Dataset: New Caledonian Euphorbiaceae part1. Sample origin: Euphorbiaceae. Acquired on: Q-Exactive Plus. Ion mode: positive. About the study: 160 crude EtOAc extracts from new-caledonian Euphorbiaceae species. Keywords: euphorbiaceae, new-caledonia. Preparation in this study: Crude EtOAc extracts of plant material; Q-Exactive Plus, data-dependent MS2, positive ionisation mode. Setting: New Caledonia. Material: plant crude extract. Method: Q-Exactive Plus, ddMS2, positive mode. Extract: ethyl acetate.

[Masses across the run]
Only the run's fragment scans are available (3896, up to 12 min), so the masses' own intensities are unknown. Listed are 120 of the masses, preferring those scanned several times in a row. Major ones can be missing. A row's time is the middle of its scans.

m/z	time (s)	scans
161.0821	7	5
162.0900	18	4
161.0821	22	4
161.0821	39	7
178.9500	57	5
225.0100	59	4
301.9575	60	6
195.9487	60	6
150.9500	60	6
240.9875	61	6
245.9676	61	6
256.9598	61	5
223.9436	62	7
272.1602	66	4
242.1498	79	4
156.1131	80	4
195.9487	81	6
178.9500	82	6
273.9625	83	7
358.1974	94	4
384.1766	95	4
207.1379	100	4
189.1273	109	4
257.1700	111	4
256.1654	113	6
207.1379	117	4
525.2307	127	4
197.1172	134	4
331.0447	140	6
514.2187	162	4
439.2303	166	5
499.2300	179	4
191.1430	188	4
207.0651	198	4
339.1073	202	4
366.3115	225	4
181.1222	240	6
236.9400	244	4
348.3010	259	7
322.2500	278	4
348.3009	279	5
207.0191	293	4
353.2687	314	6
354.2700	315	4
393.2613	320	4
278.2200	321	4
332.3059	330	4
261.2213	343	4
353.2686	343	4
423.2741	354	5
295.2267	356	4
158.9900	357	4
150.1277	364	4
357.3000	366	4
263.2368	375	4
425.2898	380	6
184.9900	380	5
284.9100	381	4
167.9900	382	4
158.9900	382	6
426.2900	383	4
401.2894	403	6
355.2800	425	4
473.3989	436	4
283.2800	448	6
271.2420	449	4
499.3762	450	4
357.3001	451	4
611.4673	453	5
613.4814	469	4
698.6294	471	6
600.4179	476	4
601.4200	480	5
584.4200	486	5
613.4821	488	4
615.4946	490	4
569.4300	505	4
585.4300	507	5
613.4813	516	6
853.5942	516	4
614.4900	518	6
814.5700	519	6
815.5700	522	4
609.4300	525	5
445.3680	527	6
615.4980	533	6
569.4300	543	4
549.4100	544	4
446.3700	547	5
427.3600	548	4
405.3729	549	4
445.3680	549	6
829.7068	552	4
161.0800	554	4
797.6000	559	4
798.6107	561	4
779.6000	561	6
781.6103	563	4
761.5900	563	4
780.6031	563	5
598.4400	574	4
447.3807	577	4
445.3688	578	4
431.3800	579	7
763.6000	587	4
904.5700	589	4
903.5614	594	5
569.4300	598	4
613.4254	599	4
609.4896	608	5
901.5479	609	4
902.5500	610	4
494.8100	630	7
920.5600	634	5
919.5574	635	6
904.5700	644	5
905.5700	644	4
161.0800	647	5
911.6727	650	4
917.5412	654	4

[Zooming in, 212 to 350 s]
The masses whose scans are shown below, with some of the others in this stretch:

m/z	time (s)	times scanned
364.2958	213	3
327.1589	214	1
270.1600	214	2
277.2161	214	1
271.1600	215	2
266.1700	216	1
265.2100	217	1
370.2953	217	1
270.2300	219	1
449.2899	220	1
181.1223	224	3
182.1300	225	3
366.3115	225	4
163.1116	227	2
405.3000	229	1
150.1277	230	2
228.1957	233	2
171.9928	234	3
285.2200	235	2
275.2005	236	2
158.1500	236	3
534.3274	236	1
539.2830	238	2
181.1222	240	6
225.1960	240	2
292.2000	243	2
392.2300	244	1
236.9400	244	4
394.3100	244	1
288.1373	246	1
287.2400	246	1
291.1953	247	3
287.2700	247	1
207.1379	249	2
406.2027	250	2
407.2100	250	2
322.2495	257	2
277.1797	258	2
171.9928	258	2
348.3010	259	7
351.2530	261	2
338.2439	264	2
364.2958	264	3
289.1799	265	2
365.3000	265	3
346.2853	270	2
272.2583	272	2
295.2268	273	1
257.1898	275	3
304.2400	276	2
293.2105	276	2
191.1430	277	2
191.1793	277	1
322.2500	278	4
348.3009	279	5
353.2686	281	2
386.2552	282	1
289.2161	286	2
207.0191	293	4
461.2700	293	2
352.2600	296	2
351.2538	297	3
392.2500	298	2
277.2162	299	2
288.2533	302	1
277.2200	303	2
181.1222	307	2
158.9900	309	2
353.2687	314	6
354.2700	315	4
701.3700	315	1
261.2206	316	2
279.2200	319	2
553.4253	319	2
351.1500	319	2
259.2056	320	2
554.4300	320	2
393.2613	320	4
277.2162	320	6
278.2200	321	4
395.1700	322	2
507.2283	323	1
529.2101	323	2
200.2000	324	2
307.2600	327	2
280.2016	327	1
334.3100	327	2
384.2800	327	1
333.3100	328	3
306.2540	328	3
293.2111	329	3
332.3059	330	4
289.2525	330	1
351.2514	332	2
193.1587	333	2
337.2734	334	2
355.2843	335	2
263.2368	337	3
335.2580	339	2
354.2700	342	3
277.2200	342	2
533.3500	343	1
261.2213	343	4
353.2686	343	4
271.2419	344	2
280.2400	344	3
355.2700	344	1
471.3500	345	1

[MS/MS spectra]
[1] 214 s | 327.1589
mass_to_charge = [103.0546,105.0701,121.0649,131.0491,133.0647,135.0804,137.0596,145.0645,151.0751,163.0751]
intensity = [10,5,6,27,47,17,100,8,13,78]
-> [M+H-2H2O]+ of Secoisolariciresinol (C20H26O6); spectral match. COc1cc(CC(CO)C(CO)Cc2ccc(O)c(OC)c2)ccc1O.
Annotated peaks: m/z 163.0751 C10H11O2+ loss of C10H12O2 | m/z 151.0751 C9H11O2+ loss of C11H12O2 | m/z 145.0645 C10H9O+ loss of C10H14O3 | m/z 137.0596 C8H9O2+ (piece *Cc1ccc(O)c(OC)c1) | m/z 135.0804 C9H11O+ loss of C11H12O3 | m/z 133.0647 C9H9O+ loss of C11H14O3 | m/z 131.0491 C9H7O+ loss of C11H16O3 | m/z 121.0649 C8H9O+ | m/z 105.0701 C8H9+ | m/z 103.0546 C8H7+

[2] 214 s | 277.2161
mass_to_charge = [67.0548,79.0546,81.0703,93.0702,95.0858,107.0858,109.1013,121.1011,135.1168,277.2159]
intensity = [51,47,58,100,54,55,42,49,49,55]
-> FA 18:3;O, C18H30O3, [M+H-H2O]+ (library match). The places of the oxygens and of any double bond are not determined.
Annotated peaks: m/z 277.2159 precursor | m/z 109.1013 C8H13+ loss of C10H16O2 | m/z 107.0858 C8H11+ loss of C10H18O2 | m/z 95.0858 C7H11+ loss of C11H18O2 | m/z 93.0702 C7H9+ loss of C11H20O2 | m/z 81.0703 C6H9+ loss of C12H20O2 | m/z 79.0546 C6H7+ loss of C12H22O2 | m/z 67.0548 C5H7+

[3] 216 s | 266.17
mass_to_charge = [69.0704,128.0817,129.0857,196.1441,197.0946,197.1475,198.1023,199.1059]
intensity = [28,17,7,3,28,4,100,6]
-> By mass alone: 69.0704 C5H9+. Formula: undetermined. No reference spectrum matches.

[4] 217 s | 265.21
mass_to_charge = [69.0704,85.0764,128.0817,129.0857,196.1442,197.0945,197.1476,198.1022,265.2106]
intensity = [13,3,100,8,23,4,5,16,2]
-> Formula: undetermined. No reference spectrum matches.

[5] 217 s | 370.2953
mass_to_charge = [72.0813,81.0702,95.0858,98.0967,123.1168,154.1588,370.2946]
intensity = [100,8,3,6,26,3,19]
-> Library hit: Methyl 1,2,2,6,6-pentamethyl-4-piperidinyl sebacate; C21H39NO4; [M+H]+; COC(=O)CCCCCCCCC(=O)OC1CC(C)(C)N(C)C(C)(C)C1.
Annotated peaks: m/z 370.2946 precursor | m/z 154.1588 C10H20N+ (piece *C1CC(C)(C)N(C)C(C)(C)C1) | m/z 123.1168 C9H15+ | m/z 98.0967 C6H12N+ | m/z 95.0858 C7H11+ | m/z 81.0702 C6H9+ | m/z 72.0813 C4H10N+

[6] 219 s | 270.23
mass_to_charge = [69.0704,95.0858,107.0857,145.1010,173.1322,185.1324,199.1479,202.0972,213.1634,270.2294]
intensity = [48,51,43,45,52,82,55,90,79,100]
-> By mass alone: 69.0704 C5H9+. Formula: undetermined. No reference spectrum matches.

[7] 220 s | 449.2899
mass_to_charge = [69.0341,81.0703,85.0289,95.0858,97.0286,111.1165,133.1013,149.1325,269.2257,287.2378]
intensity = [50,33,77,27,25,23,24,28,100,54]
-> By mass alone: 149.1325 C11H17+, 111.1165 C8H15+, 97.0286 C5H5O2+, 95.0858 C7H11+, 85.0289 C4H5O2+, 81.0703 C6H9+. Formula: undetermined. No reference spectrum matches.

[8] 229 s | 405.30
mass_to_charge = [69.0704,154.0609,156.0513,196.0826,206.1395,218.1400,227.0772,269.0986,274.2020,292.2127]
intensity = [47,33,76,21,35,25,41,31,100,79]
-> By mass alone: 154.0609 C6H8N3O2+, 69.0704 C5H9+. Formula: undetermined. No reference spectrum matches.

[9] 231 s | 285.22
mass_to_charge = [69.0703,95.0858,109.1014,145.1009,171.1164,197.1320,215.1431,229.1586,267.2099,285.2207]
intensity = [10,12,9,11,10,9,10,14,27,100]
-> By mass alone: 145.1009 C11H13+, 109.1014 C8H13+, 95.0858 C7H11+, 69.0703 C5H9+. Formula: undetermined. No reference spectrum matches.

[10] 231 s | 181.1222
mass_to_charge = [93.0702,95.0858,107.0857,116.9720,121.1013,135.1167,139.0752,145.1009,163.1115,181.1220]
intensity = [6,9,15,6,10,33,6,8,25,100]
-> Neutral formula C11H16O2 ([M+H]+); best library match Dihydroactinidiolide, SMILES CC1(C)CCCC2(C)OC(=O)C=C12.
Annotated peaks: m/z 181.1220 precursor | m/z 163.1115 C11H15O+ loss of H2O | m/z 145.1009 C11H13+ loss of 2 H2O | m/z 139.0752 C8H11O2+ loss of C3H6 | m/z 107.0857 C8H11+ loss of C3H6O2 | m/z 95.0858 C7H11+ loss of C4H6O2 | m/z 93.0702 C7H9+ loss of C4H8O2

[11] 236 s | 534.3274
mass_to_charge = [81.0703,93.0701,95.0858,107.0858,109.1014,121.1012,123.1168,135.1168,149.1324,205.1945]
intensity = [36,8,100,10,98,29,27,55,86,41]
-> By mass alone: 149.1324 C11H17+, 123.1168 C9H15+, 109.1014 C8H13+, 107.0858 C8H11+, 95.0858 C7H11+, 93.0701 C7H9+, 81.0703 C6H9+. Formula: undetermined. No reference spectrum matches.

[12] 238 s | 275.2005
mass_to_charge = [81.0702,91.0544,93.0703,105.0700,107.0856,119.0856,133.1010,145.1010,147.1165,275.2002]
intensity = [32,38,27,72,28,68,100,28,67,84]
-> C18H28O3, seen as [M+H-H2O]+: FA 18:4;O.
Annotated peaks: m/z 275.2002 precursor | m/z 147.1165 C11H15+ loss of C7H12O2 | m/z 145.1010 C11H13+ loss of C7H14O2 | m/z 119.0856 C9H11+ loss of C9H16O2 | m/z 107.0856 C8H11+ loss of C10H16O2 | m/z 105.0700 C8H9+ loss of C10H18O2 | m/z 93.0703 C7H9+ loss of C11H18O2 | m/z 91.0544 C7H7+ loss of C11H20O2 | m/z 81.0702 C6H9+ loss of C12H18O2

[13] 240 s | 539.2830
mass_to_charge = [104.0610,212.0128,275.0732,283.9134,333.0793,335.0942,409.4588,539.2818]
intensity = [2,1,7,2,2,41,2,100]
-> Formula: undetermined. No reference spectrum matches.

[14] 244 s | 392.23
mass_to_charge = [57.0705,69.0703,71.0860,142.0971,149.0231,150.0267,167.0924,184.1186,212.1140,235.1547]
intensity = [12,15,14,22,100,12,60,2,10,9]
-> By mass alone: 167.0924 C7H11N4O+, 149.0231 C8H5O3+, 142.0971 C6H12N3O+, 71.0860 C5H11+, 69.0703 C5H9+, 57.0705 C4H9+. Commonly read as 149.0231 (phthalate), though other structures fit. Formula: undetermined. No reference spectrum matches.

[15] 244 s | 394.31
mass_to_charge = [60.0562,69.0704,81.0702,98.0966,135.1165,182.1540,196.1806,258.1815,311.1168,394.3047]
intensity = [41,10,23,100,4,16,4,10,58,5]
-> By mass alone: 98.0966 C6H12N+, 81.0702 C6H9+, 69.0704 C5H9+. Formula: undetermined. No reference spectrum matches.

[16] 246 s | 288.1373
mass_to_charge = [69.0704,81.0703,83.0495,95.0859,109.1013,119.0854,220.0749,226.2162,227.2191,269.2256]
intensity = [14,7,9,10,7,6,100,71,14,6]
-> By mass alone: 119.0854 C9H11+, 109.1013 C8H13+, 95.0859 C7H11+, 83.0495 C5H7O+, 81.0703 C6H9+, 69.0704 C5H9+. Formula: undetermined. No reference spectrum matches.

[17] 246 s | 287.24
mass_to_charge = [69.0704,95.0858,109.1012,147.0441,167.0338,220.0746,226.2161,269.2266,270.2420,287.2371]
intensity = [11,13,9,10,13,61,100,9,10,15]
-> By mass alone: 69.0704 C5H9+. Formula: undetermined. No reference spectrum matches.

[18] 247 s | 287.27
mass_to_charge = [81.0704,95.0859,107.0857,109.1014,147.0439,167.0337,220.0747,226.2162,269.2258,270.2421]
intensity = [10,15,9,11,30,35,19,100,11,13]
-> By mass alone: 109.1014 C8H13+, 95.0859 C7H11+, 81.0704 C6H9+. Formula: undetermined. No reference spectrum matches.

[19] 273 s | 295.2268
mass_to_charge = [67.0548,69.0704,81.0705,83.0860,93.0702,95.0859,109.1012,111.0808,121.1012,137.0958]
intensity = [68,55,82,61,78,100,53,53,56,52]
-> C18H30O3, seen as [M+H]+: FA 18:3;O. The places of the oxygens and of any double bond are not determined.
Annotated peaks: m/z 137.0958 C9H13O+ loss of C9H18O2 | m/z 109.1012 C8H13+ loss of C10H18O3 | m/z 95.0859 C7H11+ | m/z 93.0702 C7H9+ | m/z 83.0860 C6H11+ | m/z 81.0705 C6H9+ | m/z 69.0704 C5H9+ | m/z 67.0548 C5H7+

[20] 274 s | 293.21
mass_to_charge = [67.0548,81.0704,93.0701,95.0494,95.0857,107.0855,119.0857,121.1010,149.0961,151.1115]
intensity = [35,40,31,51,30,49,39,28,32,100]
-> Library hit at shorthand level: FA 18:3;O2 | C18H30O4 | [M+H-H2O]+.
Annotated peaks: m/z 151.1115 C10H15O+ loss of C8H14O2 | m/z 149.0961 C10H13O+ loss of C8H16O2 | m/z 119.0857 C9H11+ loss of C9H18O3 | m/z 107.0855 C8H11+ loss of C10H18O3 | m/z 95.0857 C7H11+ loss of C11H18O3 | m/z 95.0494 C6H7O+ loss of C12H22O2 | m/z 93.0701 C7H9+ | m/z 81.0704 C6H9+ | m/z 67.0548 C5H7+

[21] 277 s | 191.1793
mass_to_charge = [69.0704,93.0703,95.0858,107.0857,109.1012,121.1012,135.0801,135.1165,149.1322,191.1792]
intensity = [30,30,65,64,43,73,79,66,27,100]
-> By mass alone: 149.1322 C11H17+, 109.1012 C8H13+, 107.0857 C8H11+, 95.0858 C7H11+, 93.0703 C7H9+, 69.0704 C5H9+. Formula: undetermined. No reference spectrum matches.

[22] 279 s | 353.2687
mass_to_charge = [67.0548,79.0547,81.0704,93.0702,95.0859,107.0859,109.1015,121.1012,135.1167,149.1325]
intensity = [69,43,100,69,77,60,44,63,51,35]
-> [M+H]+ of MG 18:3, C21H36O4; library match, given at the level the spectrum supports.
Annotated peaks: m/z 149.1325 C11H17+ | m/z 109.1015 C8H13+ | m/z 107.0859 C8H11+ | m/z 95.0859 C7H11+ | m/z 93.0702 C7H9+ | m/z 81.0704 C6H9+ | m/z 79.0547 C6H7+ | m/z 67.0548 C5H7+

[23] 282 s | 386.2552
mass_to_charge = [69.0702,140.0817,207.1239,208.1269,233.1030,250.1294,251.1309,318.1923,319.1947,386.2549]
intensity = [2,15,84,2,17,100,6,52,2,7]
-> By mass alone: 140.0817 C6H10N3O+. Formula: undetermined. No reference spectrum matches.

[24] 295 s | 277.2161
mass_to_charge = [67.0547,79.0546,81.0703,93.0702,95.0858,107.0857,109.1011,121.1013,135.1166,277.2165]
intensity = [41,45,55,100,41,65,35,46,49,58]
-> FA 18:4, C18H28O2, [M+H]+ (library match). Double-bond position and branching are not determined.
Annotated peaks: m/z 277.2165 precursor | m/z 109.1011 C8H13+ loss of C10H16O2 | m/z 107.0857 C8H11+ loss of C10H18O2 | m/z 95.0858 C7H11+ loss of C11H18O2 | m/z 93.0702 C7H9+ loss of C11H20O2 | m/z 81.0703 C6H9+ loss of C12H20O2 | m/z 79.0546 C6H7+ loss of C12H22O2 | m/z 67.0547 C5H7+

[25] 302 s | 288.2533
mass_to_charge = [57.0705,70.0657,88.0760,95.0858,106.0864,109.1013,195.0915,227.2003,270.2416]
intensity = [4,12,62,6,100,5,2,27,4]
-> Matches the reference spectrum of Lauryl diethanolamide. Formula C16H33NO3, ion [M+H]+, structure C(CC)CCCCCCCCC(=O)N(CCO)CCO. Chain, branch and double-bond positions are not determined.
Annotated peaks: m/z 227.2003 C14H27O2+ loss of C2H7NO | m/z 109.1013 C8H13+ | m/z 106.0864 C4H12NO2+ loss of C12H22O | m/z 95.0858 C7H11+ | m/z 88.0760 C4H10NO+ | m/z 70.0657 C4H8N+ | m/z 57.0705 C4H9+

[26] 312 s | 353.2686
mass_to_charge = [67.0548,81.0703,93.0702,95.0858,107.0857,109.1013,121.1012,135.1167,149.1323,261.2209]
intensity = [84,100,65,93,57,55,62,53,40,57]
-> C21H36O4, seen as [M+H]+: MG 18:3.
Annotated peaks: m/z 261.2209 C18H29O+ loss of C3H8O3 | m/z 149.1323 C11H17+ | m/z 109.1013 C8H13+ | m/z 107.0857 C8H11+ | m/z 95.0858 C7H11+ | m/z 93.0702 C7H9+ | m/z 81.0703 C6H9+ | m/z 67.0548 C5H7+

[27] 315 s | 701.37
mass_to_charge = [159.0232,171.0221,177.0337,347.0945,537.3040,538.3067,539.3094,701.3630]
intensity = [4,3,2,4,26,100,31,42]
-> Formula: undetermined. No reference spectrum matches.

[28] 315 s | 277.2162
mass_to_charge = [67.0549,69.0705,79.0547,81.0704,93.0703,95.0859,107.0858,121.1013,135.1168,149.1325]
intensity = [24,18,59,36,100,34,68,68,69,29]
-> C18H30O3, seen as [M+H-H2O]+: FA 18:3;O.
Annotated peaks: m/z 149.1325 C11H17+ loss of C7H12O2 | m/z 107.0858 C8H11+ loss of C10H18O2 | m/z 95.0859 C7H11+ loss of C11H18O2 | m/z 93.0703 C7H9+ loss of C11H20O2 | m/z 81.0704 C6H9+ loss of C12H20O2 | m/z 79.0547 C6H7+ loss of C12H22O2 | m/z 69.0705 C5H9+ | m/z 67.0549 C5H7+

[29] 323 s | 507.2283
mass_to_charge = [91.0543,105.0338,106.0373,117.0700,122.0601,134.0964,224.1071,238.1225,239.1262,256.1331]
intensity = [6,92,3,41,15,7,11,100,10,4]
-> [M+H]+ of Asperphenamate (C32H30N2O4); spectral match. c1cccc(C(=O)NC(COC(=O)C(Cc2ccccc2)NC(=O)c2ccccc2)Cc2ccccc2)c1.
Annotated peaks: m/z 238.1225 C16H16NO+ (piece *CC(Cc1ccccc1)NC(=O)c1ccccc1) | m/z 224.1071 C15H14NO+ (piece *C(Cc1ccccc1)NC(=O)c1ccccc1) | m/z 134.0964 C9H12N+ | m/z 122.0601 C7H8NO+ (piece *NC(=O)c1ccccc1) | m/z 117.0700 C9H9+ | m/z 105.0338 C7H5O+ benzoyl

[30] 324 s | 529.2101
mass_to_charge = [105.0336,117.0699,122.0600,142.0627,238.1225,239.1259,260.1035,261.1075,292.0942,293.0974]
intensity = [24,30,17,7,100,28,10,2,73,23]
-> Comes out with scan 29, and the two masses fit one molecule, C32H30N2O4, as [M+H]+ there and [M+Na]+ here. [M+Na]+ of C32H30N2O4. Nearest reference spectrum Asperphenamate, O=C(NC(COC(=O)C(Cc1ccccc1)NC(=O)c1ccccc1)Cc1ccccc1)c1ccccc1; the fit is partial, so an isomer is as likely.
Annotated peaks: m/z 292.0942 C16H15NNaO3+ | m/z 238.1225 C16H16NO+ | m/z 122.0600 C7H8NO+ | m/z 117.0699 C9H9+ | m/z 105.0336 C7H5O+

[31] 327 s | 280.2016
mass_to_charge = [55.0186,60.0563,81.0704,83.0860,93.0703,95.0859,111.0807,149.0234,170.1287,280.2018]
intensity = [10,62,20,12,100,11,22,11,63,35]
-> By mass alone: 170.1287 C8H16N3O+, 111.0807 C7H11O+, 95.0859 C7H11+, 93.0703 C7H9+, 83.0860 C6H11+, 81.0704 C6H9+. Formula: undetermined. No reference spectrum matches.

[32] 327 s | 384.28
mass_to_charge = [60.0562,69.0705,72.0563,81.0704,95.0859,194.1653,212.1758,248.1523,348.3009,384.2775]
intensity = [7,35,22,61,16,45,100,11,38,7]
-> By mass alone: 95.0859 C7H11+, 81.0704 C6H9+. Formula: undetermined. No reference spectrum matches.

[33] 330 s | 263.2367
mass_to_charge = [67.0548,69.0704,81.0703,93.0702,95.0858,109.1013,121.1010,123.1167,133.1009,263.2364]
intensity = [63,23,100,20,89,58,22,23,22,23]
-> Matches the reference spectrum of FA 18:2: C18H32O2, ion [M+H-H2O]+. The chain is known only by its carbons and double bonds.
Annotated peaks: m/z 263.2364 precursor | m/z 123.1167 C9H15+ loss of C9H16O | m/z 109.1013 C8H13+ loss of C10H18O | m/z 95.0858 C7H11+ loss of C11H20O | m/z 93.0702 C7H9+ loss of C11H22O | m/z 81.0703 C6H9+ loss of C12H22O | m/z 69.0704 C5H9+ loss of C13H22O | m/z 67.0548 C5H7+ loss of C13H24O

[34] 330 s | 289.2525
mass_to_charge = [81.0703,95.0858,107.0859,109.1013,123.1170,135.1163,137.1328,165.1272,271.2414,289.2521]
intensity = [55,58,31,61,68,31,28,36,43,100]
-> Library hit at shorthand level: FA 20:3 | C20H34O2 | [M+H-H2O]+.
Annotated peaks: m/z 289.2521 precursor | m/z 271.2414 C20H31+ loss of H2O | m/z 137.1328 C10H17+ loss of C10H16O | m/z 123.1170 C9H15+ loss of C11H18O | m/z 109.1013 C8H13+ loss of C12H20O | m/z 107.0859 C8H11+ loss of C12H22O | m/z 95.0858 C7H11+ loss of C13H22O | m/z 81.0703 C6H9+

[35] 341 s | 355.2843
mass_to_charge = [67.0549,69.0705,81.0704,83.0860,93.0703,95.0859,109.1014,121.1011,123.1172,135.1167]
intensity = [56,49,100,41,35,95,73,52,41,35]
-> C21H38O4, [M+H]+: MG 18:2 or an isomer (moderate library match).
Annotated peaks: m/z 123.1172 C9H15+ | m/z 109.1014 C8H13+ | m/z 95.0859 C7H11+ | m/z 93.0703 C7H9+ | m/z 83.0860 C6H11+ | m/z 81.0704 C6H9+

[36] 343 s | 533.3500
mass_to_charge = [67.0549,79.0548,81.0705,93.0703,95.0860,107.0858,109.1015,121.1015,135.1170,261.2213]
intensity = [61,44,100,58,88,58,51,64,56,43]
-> By mass alone: 109.1015 C8H13+, 107.0858 C8H11+, 95.0860 C7H11+, 93.0703 C7H9+, 81.0705 C6H9+, 79.0548 C6H7+. Formula: undetermined. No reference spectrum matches.

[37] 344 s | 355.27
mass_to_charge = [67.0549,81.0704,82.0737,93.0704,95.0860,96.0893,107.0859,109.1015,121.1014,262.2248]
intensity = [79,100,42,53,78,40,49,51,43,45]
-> By mass alone: 109.1015 C8H13+, 107.0859 C8H11+, 95.0860 C7H11+, 93.0704 C7H9+, 81.0704 C6H9+. Formula: undetermined. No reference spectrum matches.

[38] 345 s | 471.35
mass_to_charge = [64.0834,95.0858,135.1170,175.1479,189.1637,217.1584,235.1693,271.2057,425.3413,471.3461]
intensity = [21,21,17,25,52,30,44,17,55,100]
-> By mass alone: 95.0858 C7H11+. Formula: undetermined. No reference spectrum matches.

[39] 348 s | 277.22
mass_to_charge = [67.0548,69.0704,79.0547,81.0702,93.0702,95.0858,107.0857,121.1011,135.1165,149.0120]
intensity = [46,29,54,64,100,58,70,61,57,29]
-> By mass alone: 69.0704 C5H9+, 67.0548 C5H7+. Formula: undetermined. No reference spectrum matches.

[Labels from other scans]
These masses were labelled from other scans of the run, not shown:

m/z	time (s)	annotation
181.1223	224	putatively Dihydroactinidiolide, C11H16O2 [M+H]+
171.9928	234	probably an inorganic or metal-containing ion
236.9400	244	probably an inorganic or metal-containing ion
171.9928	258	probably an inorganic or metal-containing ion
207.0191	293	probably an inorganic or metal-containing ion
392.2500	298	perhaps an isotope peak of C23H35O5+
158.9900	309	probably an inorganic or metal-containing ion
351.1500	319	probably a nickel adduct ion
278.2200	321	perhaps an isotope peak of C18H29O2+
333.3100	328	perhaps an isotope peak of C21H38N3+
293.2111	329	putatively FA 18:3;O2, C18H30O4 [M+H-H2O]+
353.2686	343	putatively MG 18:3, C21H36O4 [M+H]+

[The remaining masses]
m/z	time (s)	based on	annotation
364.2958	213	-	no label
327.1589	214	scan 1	putatively Secoisolariciresinol, C20H26O6 [M+H-2H2O]+
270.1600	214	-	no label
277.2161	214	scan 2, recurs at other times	putatively FA 18:3;O, C18H30O3 [M+H-H2O]+ (perhaps background, or a peak's tail)
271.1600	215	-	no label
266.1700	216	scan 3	no label
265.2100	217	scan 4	no label
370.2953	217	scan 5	putatively Methyl 1,2,2,6,6-pentamethyl-4-piperidinyl sebacate, C21H39NO4 [M+H]+, usually a lab contaminant
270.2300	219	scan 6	no label
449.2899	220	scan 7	no label
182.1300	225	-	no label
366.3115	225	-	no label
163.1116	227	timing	probably [M+H-H2O]+ of the molecule that gives 181.1223 (putatively Dihydroactinidiolide)
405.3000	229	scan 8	no label
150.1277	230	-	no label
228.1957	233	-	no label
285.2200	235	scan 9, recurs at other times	no label (perhaps background, or a peak's tail)
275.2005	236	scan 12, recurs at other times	putatively FA 18:4;O, C18H28O3 [M+H-H2O]+ (perhaps background, or a peak's tail)
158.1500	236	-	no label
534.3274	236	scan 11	no label
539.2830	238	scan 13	no label
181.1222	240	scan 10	putatively Dihydroactinidiolide, C11H16O2 [M+H]+
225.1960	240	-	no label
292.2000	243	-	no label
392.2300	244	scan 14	no label
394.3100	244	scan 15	no label
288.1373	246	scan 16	no label
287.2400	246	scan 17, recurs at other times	no label (perhaps background, or a peak's tail)
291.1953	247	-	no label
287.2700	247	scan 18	no label
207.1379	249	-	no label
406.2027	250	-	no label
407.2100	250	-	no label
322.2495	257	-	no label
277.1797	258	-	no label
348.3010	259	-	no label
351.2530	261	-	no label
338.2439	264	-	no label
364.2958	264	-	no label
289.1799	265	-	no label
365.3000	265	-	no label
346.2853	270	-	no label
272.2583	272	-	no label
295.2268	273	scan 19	putatively FA 18:3;O, C18H30O3 [M+H]+
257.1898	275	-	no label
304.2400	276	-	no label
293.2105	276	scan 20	putatively FA 18:3;O2, C18H30O4 [M+H-H2O]+
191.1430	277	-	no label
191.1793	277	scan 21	no label
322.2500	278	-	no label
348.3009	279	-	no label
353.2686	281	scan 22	putatively MG 18:3, C21H36O4 [M+H]+
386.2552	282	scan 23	no label
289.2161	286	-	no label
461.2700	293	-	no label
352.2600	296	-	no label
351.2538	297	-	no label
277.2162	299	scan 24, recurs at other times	putatively FA 18:4, C18H28O2 [M+H]+ (perhaps background, or a peak's tail)
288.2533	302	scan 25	putatively Lauryl diethanolamide or an isomer, C16H33NO3 [M+H]+, usually a lab contaminant
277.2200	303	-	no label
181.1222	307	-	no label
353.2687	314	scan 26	putatively MG 18:3, C21H36O4 [M+H]+
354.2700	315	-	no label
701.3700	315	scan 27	no label
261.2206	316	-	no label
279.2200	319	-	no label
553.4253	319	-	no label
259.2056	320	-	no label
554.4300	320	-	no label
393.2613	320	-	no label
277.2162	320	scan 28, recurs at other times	putatively FA 18:3;O, C18H30O3 [M+H-H2O]+ (perhaps background, or a peak's tail)
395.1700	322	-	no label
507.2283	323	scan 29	putatively Asperphenamate, C32H30N2O4 [M+H]+
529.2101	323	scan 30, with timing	probably [M+Na]+ of the molecule that gives 507.2283 (putatively Asperphenamate)
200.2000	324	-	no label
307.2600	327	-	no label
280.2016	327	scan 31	no label
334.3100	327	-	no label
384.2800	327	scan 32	no label
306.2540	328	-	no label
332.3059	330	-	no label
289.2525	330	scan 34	putatively FA 20:3, C20H34O2 [M+H-H2O]+
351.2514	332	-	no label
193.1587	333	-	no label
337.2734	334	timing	probably [M+H-H2O]+ of the molecule that gives 355.2843 (tentatively MG 18:2 or an isomer)
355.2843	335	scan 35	tentatively MG 18:2 or an isomer, C21H38O4 [M+H]+
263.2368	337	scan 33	putatively FA 18:2, C18H32O2 [M+H-H2O]+
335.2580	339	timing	probably [M+H-H2O]+ of the molecule that gives 353.2686 (putatively MG 18:3)
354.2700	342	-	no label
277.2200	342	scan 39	no label
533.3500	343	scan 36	no label
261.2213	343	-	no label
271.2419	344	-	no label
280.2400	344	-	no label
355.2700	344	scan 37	no label
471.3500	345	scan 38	no label

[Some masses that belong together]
- At 224 s, 2 masses probably come from one molecule, putatively Dihydroactinidiolide (C11H16O2): 181.1223 [M+H]+ and 163.1116 [M+H-H2O]+.
- At 323 s, 2 masses probably come from one molecule, putatively Asperphenamate (C32H30N2O4): 507.2283 [M+H]+ and 529.2101 [M+Na]+.
- At 335 s, 2 masses probably come from one molecule, tentatively MG 18:2 or an isomer (C21H38O4): 355.2843 [M+H]+ and 337.2734 [M+H-H2O]+.
- At 343 s, 2 masses probably come from one molecule, putatively MG 18:3 (C21H36O4): 353.2686 [M+H]+ and 335.2580 [M+H-H2O]+.